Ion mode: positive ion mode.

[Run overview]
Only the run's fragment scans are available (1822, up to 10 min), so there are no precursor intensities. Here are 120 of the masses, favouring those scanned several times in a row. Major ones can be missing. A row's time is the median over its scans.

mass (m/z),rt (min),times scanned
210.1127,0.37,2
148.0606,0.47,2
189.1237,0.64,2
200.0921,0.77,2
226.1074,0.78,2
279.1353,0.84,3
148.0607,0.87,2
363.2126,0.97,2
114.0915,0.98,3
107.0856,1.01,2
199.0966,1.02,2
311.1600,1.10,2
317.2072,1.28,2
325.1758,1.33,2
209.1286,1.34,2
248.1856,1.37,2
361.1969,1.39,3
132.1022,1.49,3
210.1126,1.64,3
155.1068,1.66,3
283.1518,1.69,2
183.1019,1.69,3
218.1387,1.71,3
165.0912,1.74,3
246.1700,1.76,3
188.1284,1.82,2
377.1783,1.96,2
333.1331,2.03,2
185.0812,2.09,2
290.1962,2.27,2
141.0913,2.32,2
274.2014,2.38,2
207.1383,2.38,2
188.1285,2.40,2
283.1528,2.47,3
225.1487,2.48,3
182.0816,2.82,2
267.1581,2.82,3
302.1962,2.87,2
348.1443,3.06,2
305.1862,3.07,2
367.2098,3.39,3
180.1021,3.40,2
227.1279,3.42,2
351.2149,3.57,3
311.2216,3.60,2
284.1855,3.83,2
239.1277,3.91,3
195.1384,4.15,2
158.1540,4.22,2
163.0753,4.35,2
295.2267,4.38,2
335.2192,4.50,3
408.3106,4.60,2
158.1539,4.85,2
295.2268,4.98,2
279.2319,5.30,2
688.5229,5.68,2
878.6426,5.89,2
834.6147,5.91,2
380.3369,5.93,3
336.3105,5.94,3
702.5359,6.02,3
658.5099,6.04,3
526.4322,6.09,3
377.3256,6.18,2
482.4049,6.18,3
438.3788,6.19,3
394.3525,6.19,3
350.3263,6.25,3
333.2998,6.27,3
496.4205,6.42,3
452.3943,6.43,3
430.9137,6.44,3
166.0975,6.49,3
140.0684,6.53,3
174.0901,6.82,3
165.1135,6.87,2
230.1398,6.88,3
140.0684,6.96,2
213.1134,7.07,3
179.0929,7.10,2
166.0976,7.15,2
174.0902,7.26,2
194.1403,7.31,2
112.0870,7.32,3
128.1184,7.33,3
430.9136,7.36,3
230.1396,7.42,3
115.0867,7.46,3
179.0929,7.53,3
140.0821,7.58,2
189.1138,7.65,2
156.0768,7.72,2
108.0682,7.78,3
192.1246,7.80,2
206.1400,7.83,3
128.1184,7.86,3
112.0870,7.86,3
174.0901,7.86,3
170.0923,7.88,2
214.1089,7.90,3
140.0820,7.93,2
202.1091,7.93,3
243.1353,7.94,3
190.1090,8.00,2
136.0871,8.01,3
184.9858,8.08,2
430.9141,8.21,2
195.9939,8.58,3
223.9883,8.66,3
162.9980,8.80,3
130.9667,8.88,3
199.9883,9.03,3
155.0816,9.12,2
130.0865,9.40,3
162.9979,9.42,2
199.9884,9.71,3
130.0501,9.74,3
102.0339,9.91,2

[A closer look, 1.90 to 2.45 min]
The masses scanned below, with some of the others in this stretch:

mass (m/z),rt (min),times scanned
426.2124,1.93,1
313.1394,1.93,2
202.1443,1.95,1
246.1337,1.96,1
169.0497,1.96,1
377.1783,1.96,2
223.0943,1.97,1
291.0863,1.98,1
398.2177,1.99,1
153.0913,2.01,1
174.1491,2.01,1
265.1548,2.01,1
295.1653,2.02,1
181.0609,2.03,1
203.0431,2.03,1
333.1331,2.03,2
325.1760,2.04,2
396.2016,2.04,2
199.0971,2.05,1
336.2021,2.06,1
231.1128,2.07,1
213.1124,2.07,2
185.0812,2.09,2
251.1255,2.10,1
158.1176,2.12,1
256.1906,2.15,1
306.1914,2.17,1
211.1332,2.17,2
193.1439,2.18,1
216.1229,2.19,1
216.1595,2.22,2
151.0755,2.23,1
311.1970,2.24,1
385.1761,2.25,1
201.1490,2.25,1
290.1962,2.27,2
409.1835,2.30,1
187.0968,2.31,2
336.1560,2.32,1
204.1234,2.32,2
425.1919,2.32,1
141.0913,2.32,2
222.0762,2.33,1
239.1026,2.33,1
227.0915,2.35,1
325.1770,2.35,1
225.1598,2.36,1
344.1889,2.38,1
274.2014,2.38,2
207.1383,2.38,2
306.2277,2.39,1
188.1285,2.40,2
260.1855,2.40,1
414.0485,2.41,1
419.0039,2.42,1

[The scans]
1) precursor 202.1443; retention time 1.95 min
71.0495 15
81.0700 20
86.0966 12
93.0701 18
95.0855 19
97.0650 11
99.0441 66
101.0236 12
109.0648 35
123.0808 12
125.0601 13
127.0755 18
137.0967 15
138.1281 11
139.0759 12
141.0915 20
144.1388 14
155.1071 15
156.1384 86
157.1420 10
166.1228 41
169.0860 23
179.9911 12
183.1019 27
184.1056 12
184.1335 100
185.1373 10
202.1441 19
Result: C10H20NO3+; most likely C10H19NO3 as [M+H]+. No structure assigned. Estimated probability 0.81.
Peak assignments: 71.0495 = C4H7O+; 81.0700 = C6H9+; 86.0966 = C5H12N+; 93.0701 = C7H9+; 95.0855 = C7H11+; 97.0650 = C6H9O+; 99.0441 = C5H7O2+; 101.0236 = C4H5O3+; 109.0648 = C7H9O+; 123.0808 = C8H11O+; 125.0601 = C7H9O2+; 127.0755 = C7H11O2+ (C3H9NO lost); 137.0967 = C9H13O+; 138.1281 = C9H16N+ (CH2O2 + H2O lost); 139.0759 = C8H11O2+; 141.0915 = C8H13O2+ (C2H7NO lost); 144.1388 = C8H18NO+ (C2H2O2 lost); 155.1071 = C9H15O2+ (CH5NO lost); 156.1384 = C9H18NO+ (CH2O2 lost); 166.1228 = C10H16NO+ (2 H2O lost); 184.1335 = C10H18NO2+ (H2O lost); 202.1441 = C10H20NO3+ precursor

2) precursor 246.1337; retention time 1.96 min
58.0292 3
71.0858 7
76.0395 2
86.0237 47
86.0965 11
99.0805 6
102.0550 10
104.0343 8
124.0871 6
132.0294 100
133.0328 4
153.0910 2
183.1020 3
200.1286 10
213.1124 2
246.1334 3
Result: C11H20NO5+; most likely C11H19NO5 as [M+H]+. No structure assigned. Estimated probability 0.99. Likely class: Carboxylic acids and derivatives.
Peak assignments: 71.0858 = C5H11+; 86.0237 = C3H4NO2+; 86.0965 = C5H12N+; 99.0805 = C6H11O+; 102.0550 = C4H8NO2+; 104.0343 = C3H6NO3+; 132.0294 = C4H6NO4+; 200.1286 = C10H18NO3+ (CH2O2 lost); 246.1334 = C11H20NO5+ precursor
Candidates for C11H19NO5 [M+H]+, with the chance of each: 20% CCCCCC(=O)CC(NCC(=O)O)C(=O)O (in silico); 80% something else

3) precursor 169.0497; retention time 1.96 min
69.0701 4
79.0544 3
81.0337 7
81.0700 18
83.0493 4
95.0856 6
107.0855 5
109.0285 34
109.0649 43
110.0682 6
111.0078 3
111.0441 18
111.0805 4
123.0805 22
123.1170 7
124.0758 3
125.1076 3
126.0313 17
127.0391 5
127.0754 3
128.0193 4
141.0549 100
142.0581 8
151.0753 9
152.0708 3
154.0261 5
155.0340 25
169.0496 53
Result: C8H9O4+; most likely C8H8O4 as [M+H]+. No structure assigned. Estimated probability 0.95.
Peak assignments: 81.0337 = C5H5O+ (C3H4O3 lost); 81.0700 = C6H9+ (C2O4 lost); 109.0285 = C6H5O2+ (C2H4O2 lost); 111.0441 = C6H7O2+ (C2H2O2 lost); 126.0313 = C6H6O3+•; 127.0391 = C6H7O3+ (C2H2O lost); 141.0549 = C7H9O3+ (CO lost); 155.0340 = C7H7O4+ (CH2 lost); 169.0496 = C8H9O4+ precursor
Candidates for C8H8O4 [M+H]+, with the chance of each: 18% 2,6-Dimethoxyquinone, COC1=CC(=O)C=C(OC)C1=O; 14% 2,5-Dimethoxy-1,4-benzoquinone, COC1=CC(=O)C(OC)=CC1=O; 5% 4,5-dimethoxycyclohexa-3,5-diene-1,2-dione, COC1=CC(=O)C(=O)C=C1OC; 4% 3,5-dimethoxycyclohexa-3,5-diene-1,2-dione, COC1=CC(=O)C(=O)C(OC)=C1; 59% something else

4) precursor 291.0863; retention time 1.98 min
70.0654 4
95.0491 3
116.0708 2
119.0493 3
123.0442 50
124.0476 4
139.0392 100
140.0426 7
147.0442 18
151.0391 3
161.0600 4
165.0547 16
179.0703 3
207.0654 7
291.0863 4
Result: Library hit: epicatechin; C15H14O6; [M+H]+; Oc1ccc(C2Oc3cc(O)cc(O)c3CC2O)cc1O. The spectrum does not separate it from 3`,4,4`,5,7-Pentahydroxyflavan (Oc1cc(O)c2c(c1)OC(c1ccc(O)c(O)c1)CC2O). (Flavonoids).
Peak assignments: 95.0491 = C6H7O+; 119.0493 = C8H7O+; 123.0442 = C7H7O2+; 139.0392 = C7H7O3+; 147.0442 = C9H7O2+; 151.0391 = C8H7O3+; 161.0600 = C10H9O2+; 165.0547 = C9H9O3+; 179.0703 = C10H11O3+; 207.0654 = C11H11O4+ (C4H4O2 lost); 291.0863 = C15H15O6+ precursor

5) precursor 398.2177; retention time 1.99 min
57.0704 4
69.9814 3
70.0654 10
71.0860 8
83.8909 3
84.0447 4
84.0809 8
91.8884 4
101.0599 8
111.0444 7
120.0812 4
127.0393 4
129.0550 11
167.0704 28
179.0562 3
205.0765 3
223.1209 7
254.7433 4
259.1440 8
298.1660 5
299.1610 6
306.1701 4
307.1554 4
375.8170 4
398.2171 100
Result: Losses from the precursor: C3H9NO2 to 307.1554. Candidate ion formulas, none certain: C20H32NO7+, score 0.59. If C20H32NO7+: assigned product ions: 307.1554 C17H23O5+, 306.1701 C17H24NO4+, 298.1660 C15H24NO5+, 167.0704 C9H11O3+, 129.0550 C6H9O3+, 127.0393 C6H7O3+, 111.0444 C6H7O2+, 101.0599 C5H9O2+, 71.0860 C5H11+, 57.0704 C4H9+.

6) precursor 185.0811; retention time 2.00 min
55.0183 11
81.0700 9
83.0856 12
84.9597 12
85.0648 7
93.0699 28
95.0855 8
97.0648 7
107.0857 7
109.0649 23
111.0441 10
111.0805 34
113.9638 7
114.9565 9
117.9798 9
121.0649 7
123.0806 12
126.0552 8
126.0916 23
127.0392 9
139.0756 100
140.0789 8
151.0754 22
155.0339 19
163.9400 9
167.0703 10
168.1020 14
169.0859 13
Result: Ion formula C9H13O4+; adduct and structure open. Estimated probability 0.99.
Peak assignments: 55.0183 = C3H3O+; 81.0700 = C6H9+; 83.0856 = C6H11+; 85.0648 = C5H9O+; 93.0699 = C7H9+ (C2H4O4 lost); 95.0855 = C7H11+ (C2H2O4 lost); 97.0648 = C6H9O+ (C3H4O3 lost); 107.0857 = C8H11+ (CH2O4 lost); 109.0649 = C7H9O+ (C2H4O3 lost); 111.0441 = C6H7O2+ (C3H6O2 lost); 111.0805 = C7H11O+ (C2H2O3 lost); 121.0649 = C8H9O+ (CH2O2 + H2O lost); 123.0806 = C8H11O+ (CH2O3 lost); 127.0392 = C6H7O3+ (C3H6O lost); 139.0756 = C8H11O2+ (CH2O2 lost); 155.0339 = C7H7O4+ (C2H6 lost); 167.0703 = C9H11O3+ (H2O lost)

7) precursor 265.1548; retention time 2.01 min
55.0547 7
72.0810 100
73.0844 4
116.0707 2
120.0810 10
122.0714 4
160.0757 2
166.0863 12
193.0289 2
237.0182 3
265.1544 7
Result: Level 2: Valylphenylalanine | C14H20N2O3 | [M+H]+ | CC(C)C(N)C(=O)NC(Cc1ccccc1)C(=O)O. Belongs to Organic acids and derivatives / Carboxylic acids and derivatives.
Peak assignments: 55.0547 = C4H7+; 72.0810 = C4H10N+ valine immonium; 116.0707 = C5H10NO2+; 120.0810 = C8H10N+ phenylalanine immonium; 166.0863 = C9H12NO2+ (*NC(Cc1ccccc1)C(=O)O); 265.1544 = C14H21N2O3+ precursor

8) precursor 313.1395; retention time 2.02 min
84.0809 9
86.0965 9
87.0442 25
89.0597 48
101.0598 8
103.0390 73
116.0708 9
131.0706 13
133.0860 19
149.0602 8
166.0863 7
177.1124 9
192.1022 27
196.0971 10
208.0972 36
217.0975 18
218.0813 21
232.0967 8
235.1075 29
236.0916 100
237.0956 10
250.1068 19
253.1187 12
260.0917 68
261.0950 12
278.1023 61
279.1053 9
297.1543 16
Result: Ion formula C14H21N2O6+; adduct and structure open. Estimated probability 0.99.
Peak assignments: 84.0809 = C5H10N+; 86.0965 = C5H12N+; 87.0442 = C4H7O2+; 89.0597 = C4H9O2+; 101.0598 = C5H9O2+; 103.0390 = C4H7O3+; 116.0708 = C5H10NO2+; 131.0706 = C6H11O3+; 133.0860 = C6H13O3+; 149.0602 = C9H9O2+; 166.0863 = C9H12NO2+; 177.1124 = C8H17O4+; 192.1022 = C11H14NO2+; 196.0971 = C10H14NO3+; 208.0972 = C11H14NO3+; 217.0975 = C12H13N2O2+; 218.0813 = C12H12NO3+; 232.0967 = C13H14NO3+; 235.1075 = C12H15N2O3+ (C2H6O3 lost); 236.0916 = C12H14NO4+ (C2H7NO2 lost); 250.1068 = C13H16NO4+ (CH5NO2 lost); 253.1187 = C12H17N2O4+ (C2H4O2 lost); 260.0917 = C14H14NO4+ (2 H2O + NH3 lost); 278.1023 = C14H16NO5+ (H2O + NH3 lost)

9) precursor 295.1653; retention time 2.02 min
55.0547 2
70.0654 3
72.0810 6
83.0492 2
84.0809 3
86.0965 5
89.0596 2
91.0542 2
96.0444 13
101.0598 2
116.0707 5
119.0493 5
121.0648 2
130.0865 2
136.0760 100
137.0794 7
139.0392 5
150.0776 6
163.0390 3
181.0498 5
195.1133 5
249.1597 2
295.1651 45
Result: Level 3: C15H22N2O4 | [M+H]+ | H-Tyr-Leu-OH or isomer | c1cc(O)ccc1CC(N)C(=O)NC(CC(C)C)C(=O)O Alternative with the same formula: H-Tyr-Ile-OH (CCC(C)C(NC(=O)C(N)Cc1ccc(O)cc1)C(=O)O). Class: Organic acids and derivatives > Carboxylic acids and derivatives.
Peak assignments: 86.0965 = C5H12N+; 91.0542 = C7H7+; 119.0493 = C8H7O+; 121.0648 = C8H9O+; 130.0865 = C6H12NO2+; 136.0760 = C8H10NO+; 249.1597 = C14H21N2O2+ (CH2O2 lost); 295.1651 = C15H23N2O4+ precursor

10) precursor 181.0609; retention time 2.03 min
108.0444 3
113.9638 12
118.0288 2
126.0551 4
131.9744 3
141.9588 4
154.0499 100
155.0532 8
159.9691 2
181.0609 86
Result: C8H9N2O3+; most likely C8H8N2O3 as [M+H]+. No structure assigned. Estimated probability 0.93. Likely class: Pyridines and derivatives.
Peak assignments: 154.0499 = C7H8NO3+ (HCN lost); 181.0609 = C8H9N2O3+ precursor
Candidates for C8H8N2O3 [M+H]+, with the chance of each: 7% 6-carbamoyl-2-methylpyridine-3-carboxylic acid, Cc1nc(C(N)=O)ccc1C(=O)O; 5% Cc1cc(C(=O)O)cc(C(N)=O)n1 (in silico); 3% 2-(6-carbamoyl-3-pyridinyl)acetic acid, NC(=O)c1ccc(CC(=O)O)cn1; 85% something else

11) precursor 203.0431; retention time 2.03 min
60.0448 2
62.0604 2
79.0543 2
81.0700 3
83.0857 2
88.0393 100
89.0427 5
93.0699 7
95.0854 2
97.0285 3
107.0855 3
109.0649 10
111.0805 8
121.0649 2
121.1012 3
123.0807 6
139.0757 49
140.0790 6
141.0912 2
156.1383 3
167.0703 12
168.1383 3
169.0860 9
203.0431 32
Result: Appears at about the same time as scan 10, and the two masses fit one molecule, C8H8N2O3, as [M+H]+ there and [M+Na]+ here. That would make the ion C8H8N2NaO3+.
Peak assignments: 88.0393 = C3H6NO2+; 203.0431 = C8H8N2NaO3+ precursor

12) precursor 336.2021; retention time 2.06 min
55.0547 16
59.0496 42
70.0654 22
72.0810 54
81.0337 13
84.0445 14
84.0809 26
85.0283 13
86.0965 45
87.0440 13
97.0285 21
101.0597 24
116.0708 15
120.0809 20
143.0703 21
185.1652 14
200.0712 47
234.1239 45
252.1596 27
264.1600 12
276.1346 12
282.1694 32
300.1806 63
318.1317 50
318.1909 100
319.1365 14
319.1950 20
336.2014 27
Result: Best ion formula, uncertain: C15H30NO7+. Estimated probability 0.59.
Peak assignments: 55.0547 = C4H7+; 59.0496 = C3H7O+; 70.0654 = C4H8N+; 72.0810 = C4H10N+; 81.0337 = C5H5O+; 84.0445 = C4H6NO+; 84.0809 = C5H10N+; 85.0283 = C4H5O2+; 86.0965 = C5H12N+; 87.0440 = C4H7O2+; 97.0285 = C5H5O2+; 101.0597 = C5H9O2+; 116.0708 = C5H10NO2+; 120.0809 = C8H10N+; 143.0703 = C7H11O3+; 252.1596 = C14H22NO3+; 264.1600 = C15H22NO3+; 282.1694 = C15H24NO4+ (3 H2O lost); 300.1806 = C15H26NO5+ (2 H2O lost); 318.1909 = C15H28NO6+ (H2O lost); 336.2014 = C15H30NO7+ precursor

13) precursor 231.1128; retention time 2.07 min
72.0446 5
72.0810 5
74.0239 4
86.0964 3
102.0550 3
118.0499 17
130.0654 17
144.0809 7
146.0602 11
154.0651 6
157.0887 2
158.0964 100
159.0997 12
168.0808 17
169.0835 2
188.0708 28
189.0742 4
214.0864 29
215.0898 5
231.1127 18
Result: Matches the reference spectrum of Tetrahydroharman-3-carboxylic acid. Formula C13H14N2O2, ion [M+H]+, structure c1cccc2c3c([nH]c12)C(C)NC(C(=O)O)C3. Class: Alkaloids and derivatives / Harmala alkaloids.
Peak assignments: 74.0239 = C2H4NO2+; 102.0550 = C4H8NO2+; 130.0654 = C9H8N+ indolylmethyl (quinolinium); 144.0809 = C10H10N+ (C3H5NO2 lost); 146.0602 = C9H8NO+ (C4H7NO lost); 154.0651 = C11H8N+ (C2H7NO2 lost); 158.0964 = C11H12N+ (C2H3NO2 lost); 168.0808 = C12H10N+ (CH5NO2 lost); 188.0708 = C11H10NO2+ (C2H5N lost); 214.0864 = C13H12NO2+ (NH3 lost); 231.1127 = C13H15N2O2+ precursor

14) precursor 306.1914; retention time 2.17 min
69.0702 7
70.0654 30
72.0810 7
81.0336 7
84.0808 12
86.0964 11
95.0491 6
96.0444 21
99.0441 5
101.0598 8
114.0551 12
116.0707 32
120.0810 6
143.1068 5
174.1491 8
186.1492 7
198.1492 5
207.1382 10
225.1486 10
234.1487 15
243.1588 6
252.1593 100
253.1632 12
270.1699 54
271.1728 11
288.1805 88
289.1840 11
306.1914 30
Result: C14H28NO6+; most likely C14H27NO6 as [M+H]+. No structure assigned. Estimated probability 0.96.
Peak assignments: 69.0702 = C5H9+; 70.0654 = C4H8N+; 72.0810 = C4H10N+; 81.0336 = C5H5O+; 84.0808 = C5H10N+; 86.0964 = C5H12N+; 95.0491 = C6H7O+; 96.0444 = C5H6NO+; 99.0441 = C5H7O2+; 101.0598 = C5H9O2+; 114.0551 = C5H8NO2+; 116.0707 = C5H10NO2+; 120.0810 = C8H10N+; 143.1068 = C8H15O2+; 174.1491 = C9H20NO2+; 186.1492 = C10H20NO2+; 198.1492 = C11H20NO2+; 207.1382 = C13H19O2+; 225.1486 = C13H21O3+; 234.1487 = C14H20NO2+; 243.1588 = C13H23O4+ (CH5NO2 lost); 252.1593 = C14H22NO3+ (3 H2O lost); 270.1699 = C14H24NO4+ (2 H2O lost); 288.1805 = C14H26NO5+ (H2O lost); 306.1914 = C14H28NO6+ precursor

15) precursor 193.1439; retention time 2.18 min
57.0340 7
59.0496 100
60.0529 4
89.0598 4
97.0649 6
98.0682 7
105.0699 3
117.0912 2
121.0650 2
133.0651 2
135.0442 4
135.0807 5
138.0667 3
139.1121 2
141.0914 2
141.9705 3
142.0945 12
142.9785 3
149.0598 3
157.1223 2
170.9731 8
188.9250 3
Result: C9H21O4+; most likely C9H20O4 as [M+H]+. No structure assigned. Estimated probability 0.91. Likely class: Organooxygen compounds.
Peak assignments: 57.0340 = C3H5O+; 59.0496 = C3H7O+; 97.0649 = C6H9O+
Candidates for C9H20O4 [M+H]+, with the chance of each: 33% 2-[2-(2-hydroxypropoxy)propoxy]propan-1-ol, CC(O)COC(C)COC(C)CO; 28% 3-[3-(3-hydroxypropoxy)propoxy]propan-1-ol, OCCCOCCCOCCCO; 5% 1-[2-(2-hydroxypropoxy)propoxy]propan-2-ol, CC(O)COCC(C)OCC(C)O; 34% something else

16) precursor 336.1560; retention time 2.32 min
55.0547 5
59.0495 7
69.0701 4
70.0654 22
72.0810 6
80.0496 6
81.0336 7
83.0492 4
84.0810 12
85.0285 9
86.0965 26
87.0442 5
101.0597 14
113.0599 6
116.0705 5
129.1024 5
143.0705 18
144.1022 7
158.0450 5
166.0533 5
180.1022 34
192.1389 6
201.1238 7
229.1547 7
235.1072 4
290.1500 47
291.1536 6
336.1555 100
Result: Losses from the precursor: CH2O2 to 290.1500. Candidate ion formulas, none certain: C16H22N3O5+, score 0.75. The first would be C16H21N3O5 as [M+H]+. If C16H22N3O5+: assigned ions: 290.1500 C15H20N3O3+, 235.1072 C12H15N2O3+, 201.1238 C9H17N2O3+, 192.1389 C12H18NO+, 180.1022 C10H14NO2+, 158.0450 C6H8NO4+, 144.1022 C7H14NO2+, 143.0705 C7H11O3+, 129.1024 C6H13N2O+, 116.0705 C5H10NO2+, 113.0599 C6H9O2+, 101.0597 C5H9O2+, 87.0442 C4H7O2+, 86.0965 C5H12N+, 85.0285 C4H5O2+, 84.0810 C5H10N+, 83.0492 C5H7O+, 81.0336 C5H5O+, 80.0496 C5H6N+, 72.0810 C4H10N+, 70.0654 C4H8N+, 69.0701 C5H9+, 59.0495 C3H7O+, 55.0547 C4H7+.

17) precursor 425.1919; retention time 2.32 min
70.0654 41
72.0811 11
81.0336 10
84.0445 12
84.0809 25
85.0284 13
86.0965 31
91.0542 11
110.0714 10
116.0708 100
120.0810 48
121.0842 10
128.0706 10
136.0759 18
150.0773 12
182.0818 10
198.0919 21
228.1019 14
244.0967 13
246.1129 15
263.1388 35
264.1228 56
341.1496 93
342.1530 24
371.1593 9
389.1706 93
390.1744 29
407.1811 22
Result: C20H29N2O8+; most likely C20H28N2O8 as [M+H]+. No structure assigned. Estimated probability 0.92. Likely class: Carboxylic acids and derivatives.
Peak assignments: 70.0654 = C4H8N+; 72.0811 = C4H10N+; 81.0336 = C5H5O+; 84.0445 = C4H6NO+; 84.0809 = C5H10N+; 85.0284 = C4H5O2+; 86.0965 = C5H12N+; 91.0542 = C7H7+; 116.0708 = C5H10NO2+; 120.0810 = C8H10N+; 128.0706 = C6H10NO2+; 136.0759 = C8H10NO+; 182.0818 = C9H12NO3+; 198.0919 = C13H12NO+; 228.1019 = C14H14NO2+; 244.0967 = C14H14NO3+; 246.1129 = C14H16NO3+; 263.1388 = C14H19N2O3+; 264.1228 = C14H18NO4+; 341.1496 = C19H21N2O4+; 371.1593 = C20H23N2O5+ (3 H2O lost); 389.1706 = C20H25N2O6+ (2 H2O lost); 407.1811 = C20H27N2O7+ (H2O lost)
Candidates for C20H28N2O8 [M+H]+, with the chance of each: 13% O=C(CNC(Cc1ccccc1)C(=O)N1CCCC1C(=O)O)C(O)C(O)C(O)CO (in silico); 4% O=C(O)C1CCCN1C(=O)C(Cc1ccccc1)NCC1(O)OC(CO)C(O)C1O (in silico); 83% something else

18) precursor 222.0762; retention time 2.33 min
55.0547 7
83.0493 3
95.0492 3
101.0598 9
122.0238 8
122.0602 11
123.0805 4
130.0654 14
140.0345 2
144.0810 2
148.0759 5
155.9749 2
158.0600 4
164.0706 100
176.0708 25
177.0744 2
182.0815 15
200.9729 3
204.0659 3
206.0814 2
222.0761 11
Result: Ion formula C11H12NO4+; adduct and structure open. Estimated probability 1.00.
Peak assignments: 55.0547 = C4H7+; 101.0598 = C5H9O2+; 122.0238 = C6H4NO2+; 122.0602 = C7H8NO+; 123.0805 = C8H11O+ (C3HNO3 lost); 130.0654 = C9H8N+ (C2H4O4 lost); 148.0759 = C9H10NO+ (C2H2O3 lost); 158.0600 = C10H8NO+ (CH2O2 + H2O lost); 164.0706 = C9H10NO2+ (C2H2O2 lost); 176.0708 = C10H10NO2+ (CH2O2 lost); 222.0761 = C11H12NO4+ precursor

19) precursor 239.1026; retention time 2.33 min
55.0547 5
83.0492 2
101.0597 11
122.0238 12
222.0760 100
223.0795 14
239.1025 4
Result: Ion formula C11H15N2O4+; adduct and structure open. Estimated probability 0.97.
Peak assignments: 55.0547 = C4H7+; 101.0597 = C5H9O2+; 122.0238 = C6H4NO2+; 222.0760 = C11H12NO4+ (NH3 lost); 239.1025 = C11H15N2O4+ precursor

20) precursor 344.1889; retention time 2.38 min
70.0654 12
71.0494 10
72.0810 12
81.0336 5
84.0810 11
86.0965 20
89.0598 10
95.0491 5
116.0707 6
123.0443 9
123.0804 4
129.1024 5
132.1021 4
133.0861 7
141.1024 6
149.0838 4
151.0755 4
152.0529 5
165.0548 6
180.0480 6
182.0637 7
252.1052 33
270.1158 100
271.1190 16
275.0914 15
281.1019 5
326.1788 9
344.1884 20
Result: C17H30NO4S+; most likely C17H29NO4S as [M+H]+. No structure assigned. Estimated probability 0.79.
Peak assignments: 70.0654 = C4H8N+; 71.0494 = C4H7O+; 72.0810 = C4H10N+; 81.0336 = C5H5O+; 84.0810 = C5H10N+; 86.0965 = C5H12N+; 95.0491 = C6H7O+; 116.0707 = C5H10NO2+; 123.0443 = C7H7O2+; 152.0529 = C8H10NS+; 165.0548 = C9H9O3+; 180.0480 = C9H10NOS+; 182.0637 = C9H12NOS+; 270.1158 = C13H20NO3S+ (C4H10O lost); 326.1788 = C17H28NO3S+ (H2O lost); 344.1884 = C17H30NO4S+ precursor

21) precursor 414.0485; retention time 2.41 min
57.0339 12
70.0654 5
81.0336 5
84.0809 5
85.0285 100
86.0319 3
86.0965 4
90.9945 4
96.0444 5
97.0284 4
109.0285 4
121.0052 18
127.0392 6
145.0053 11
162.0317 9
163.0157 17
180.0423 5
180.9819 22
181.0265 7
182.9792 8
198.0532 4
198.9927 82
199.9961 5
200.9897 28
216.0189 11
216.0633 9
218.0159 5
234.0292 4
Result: Ion formula C12H23Cl3NO8+; adduct and structure open. Estimated probability 1.00. Likely class: Organooxygen compounds.
Peak assignments: 57.0339 = C3H5O+; 81.0336 = C5H5O+; 85.0285 = C4H5O2+; 109.0285 = C6H5O2+; 121.0052 = C4H6ClO2+; 127.0392 = C6H7O3+; 145.0053 = C6H6ClO2+; 162.0317 = C6H9ClNO2+; 163.0157 = C6H8ClO3+; 180.0423 = C6H11ClNO3+; 180.9819 = C6H7Cl2O2+; 181.0265 = C6H10ClO4+; 198.0532 = C6H13ClNO4+; 198.9927 = C6H9Cl2O3+; 216.0189 = C6H12Cl2NO3+; 216.0633 = C6H15ClNO5+; 234.0292 = C6H14Cl2NO4+

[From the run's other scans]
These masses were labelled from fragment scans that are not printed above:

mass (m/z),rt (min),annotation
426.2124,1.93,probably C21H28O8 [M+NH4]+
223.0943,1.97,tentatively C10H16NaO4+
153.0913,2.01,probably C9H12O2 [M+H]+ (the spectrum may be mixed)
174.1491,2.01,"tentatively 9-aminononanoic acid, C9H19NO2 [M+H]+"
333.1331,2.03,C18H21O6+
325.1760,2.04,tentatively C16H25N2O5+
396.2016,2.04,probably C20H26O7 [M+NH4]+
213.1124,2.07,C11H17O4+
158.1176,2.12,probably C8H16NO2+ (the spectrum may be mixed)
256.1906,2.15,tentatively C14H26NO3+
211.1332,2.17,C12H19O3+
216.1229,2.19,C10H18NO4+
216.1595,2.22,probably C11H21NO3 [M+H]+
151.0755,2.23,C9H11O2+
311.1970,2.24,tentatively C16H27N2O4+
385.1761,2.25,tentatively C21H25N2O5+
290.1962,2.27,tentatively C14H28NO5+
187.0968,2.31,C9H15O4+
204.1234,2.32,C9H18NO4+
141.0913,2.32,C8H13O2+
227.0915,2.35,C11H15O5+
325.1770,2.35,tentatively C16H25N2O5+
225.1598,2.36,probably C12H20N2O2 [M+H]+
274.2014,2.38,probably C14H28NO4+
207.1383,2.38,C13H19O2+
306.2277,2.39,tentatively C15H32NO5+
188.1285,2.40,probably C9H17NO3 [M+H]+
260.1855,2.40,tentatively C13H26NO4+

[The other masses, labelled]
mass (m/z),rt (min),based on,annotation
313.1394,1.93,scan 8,C14H21N2O6+
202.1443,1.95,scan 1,probably C10H19NO3 [M+H]+
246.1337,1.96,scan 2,probably C11H19NO5 [M+H]+
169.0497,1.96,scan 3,probably C8H8O4 [M+H]+
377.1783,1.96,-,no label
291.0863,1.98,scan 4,"putatively epicatechin or an isomer, C15H14O6 [M+H]+"
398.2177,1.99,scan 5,no label
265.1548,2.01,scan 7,"putatively Valylphenylalanine, C14H20N2O3 [M+H]+"
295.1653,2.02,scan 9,"tentatively H-Tyr-Leu-OH or an isomer, C15H22N2O4 [M+H]+"
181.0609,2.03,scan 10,probably C8H8N2O3 [M+H]+
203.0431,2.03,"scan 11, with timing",probably [M+Na]+ of the molecule that gives 181.0609 (C8H8N2O3)
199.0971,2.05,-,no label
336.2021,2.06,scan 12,tentatively C15H30NO7+
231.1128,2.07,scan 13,"putatively Tetrahydroharman-3-carboxylic acid, C13H14N2O2 [M+H]+"
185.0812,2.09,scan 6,C9H13O4+
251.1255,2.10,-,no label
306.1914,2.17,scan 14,probably C14H27NO6 [M+H]+
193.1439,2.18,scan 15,probably C9H20O4 [M+H]+
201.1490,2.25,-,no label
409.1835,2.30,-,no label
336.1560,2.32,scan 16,no label
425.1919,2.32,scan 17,probably C20H28N2O8 [M+H]+
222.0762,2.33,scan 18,C11H12NO4+
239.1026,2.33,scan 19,C11H15N2O4+
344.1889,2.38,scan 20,probably C17H29NO4S [M+H]+
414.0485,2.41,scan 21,C12H23Cl3NO8+
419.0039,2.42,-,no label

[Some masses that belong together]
- At 2.03 min, 2 masses probably come from one molecule, C8H8N2O3: 181.0609 [M+H]+ and 203.0431 [M+Na]+.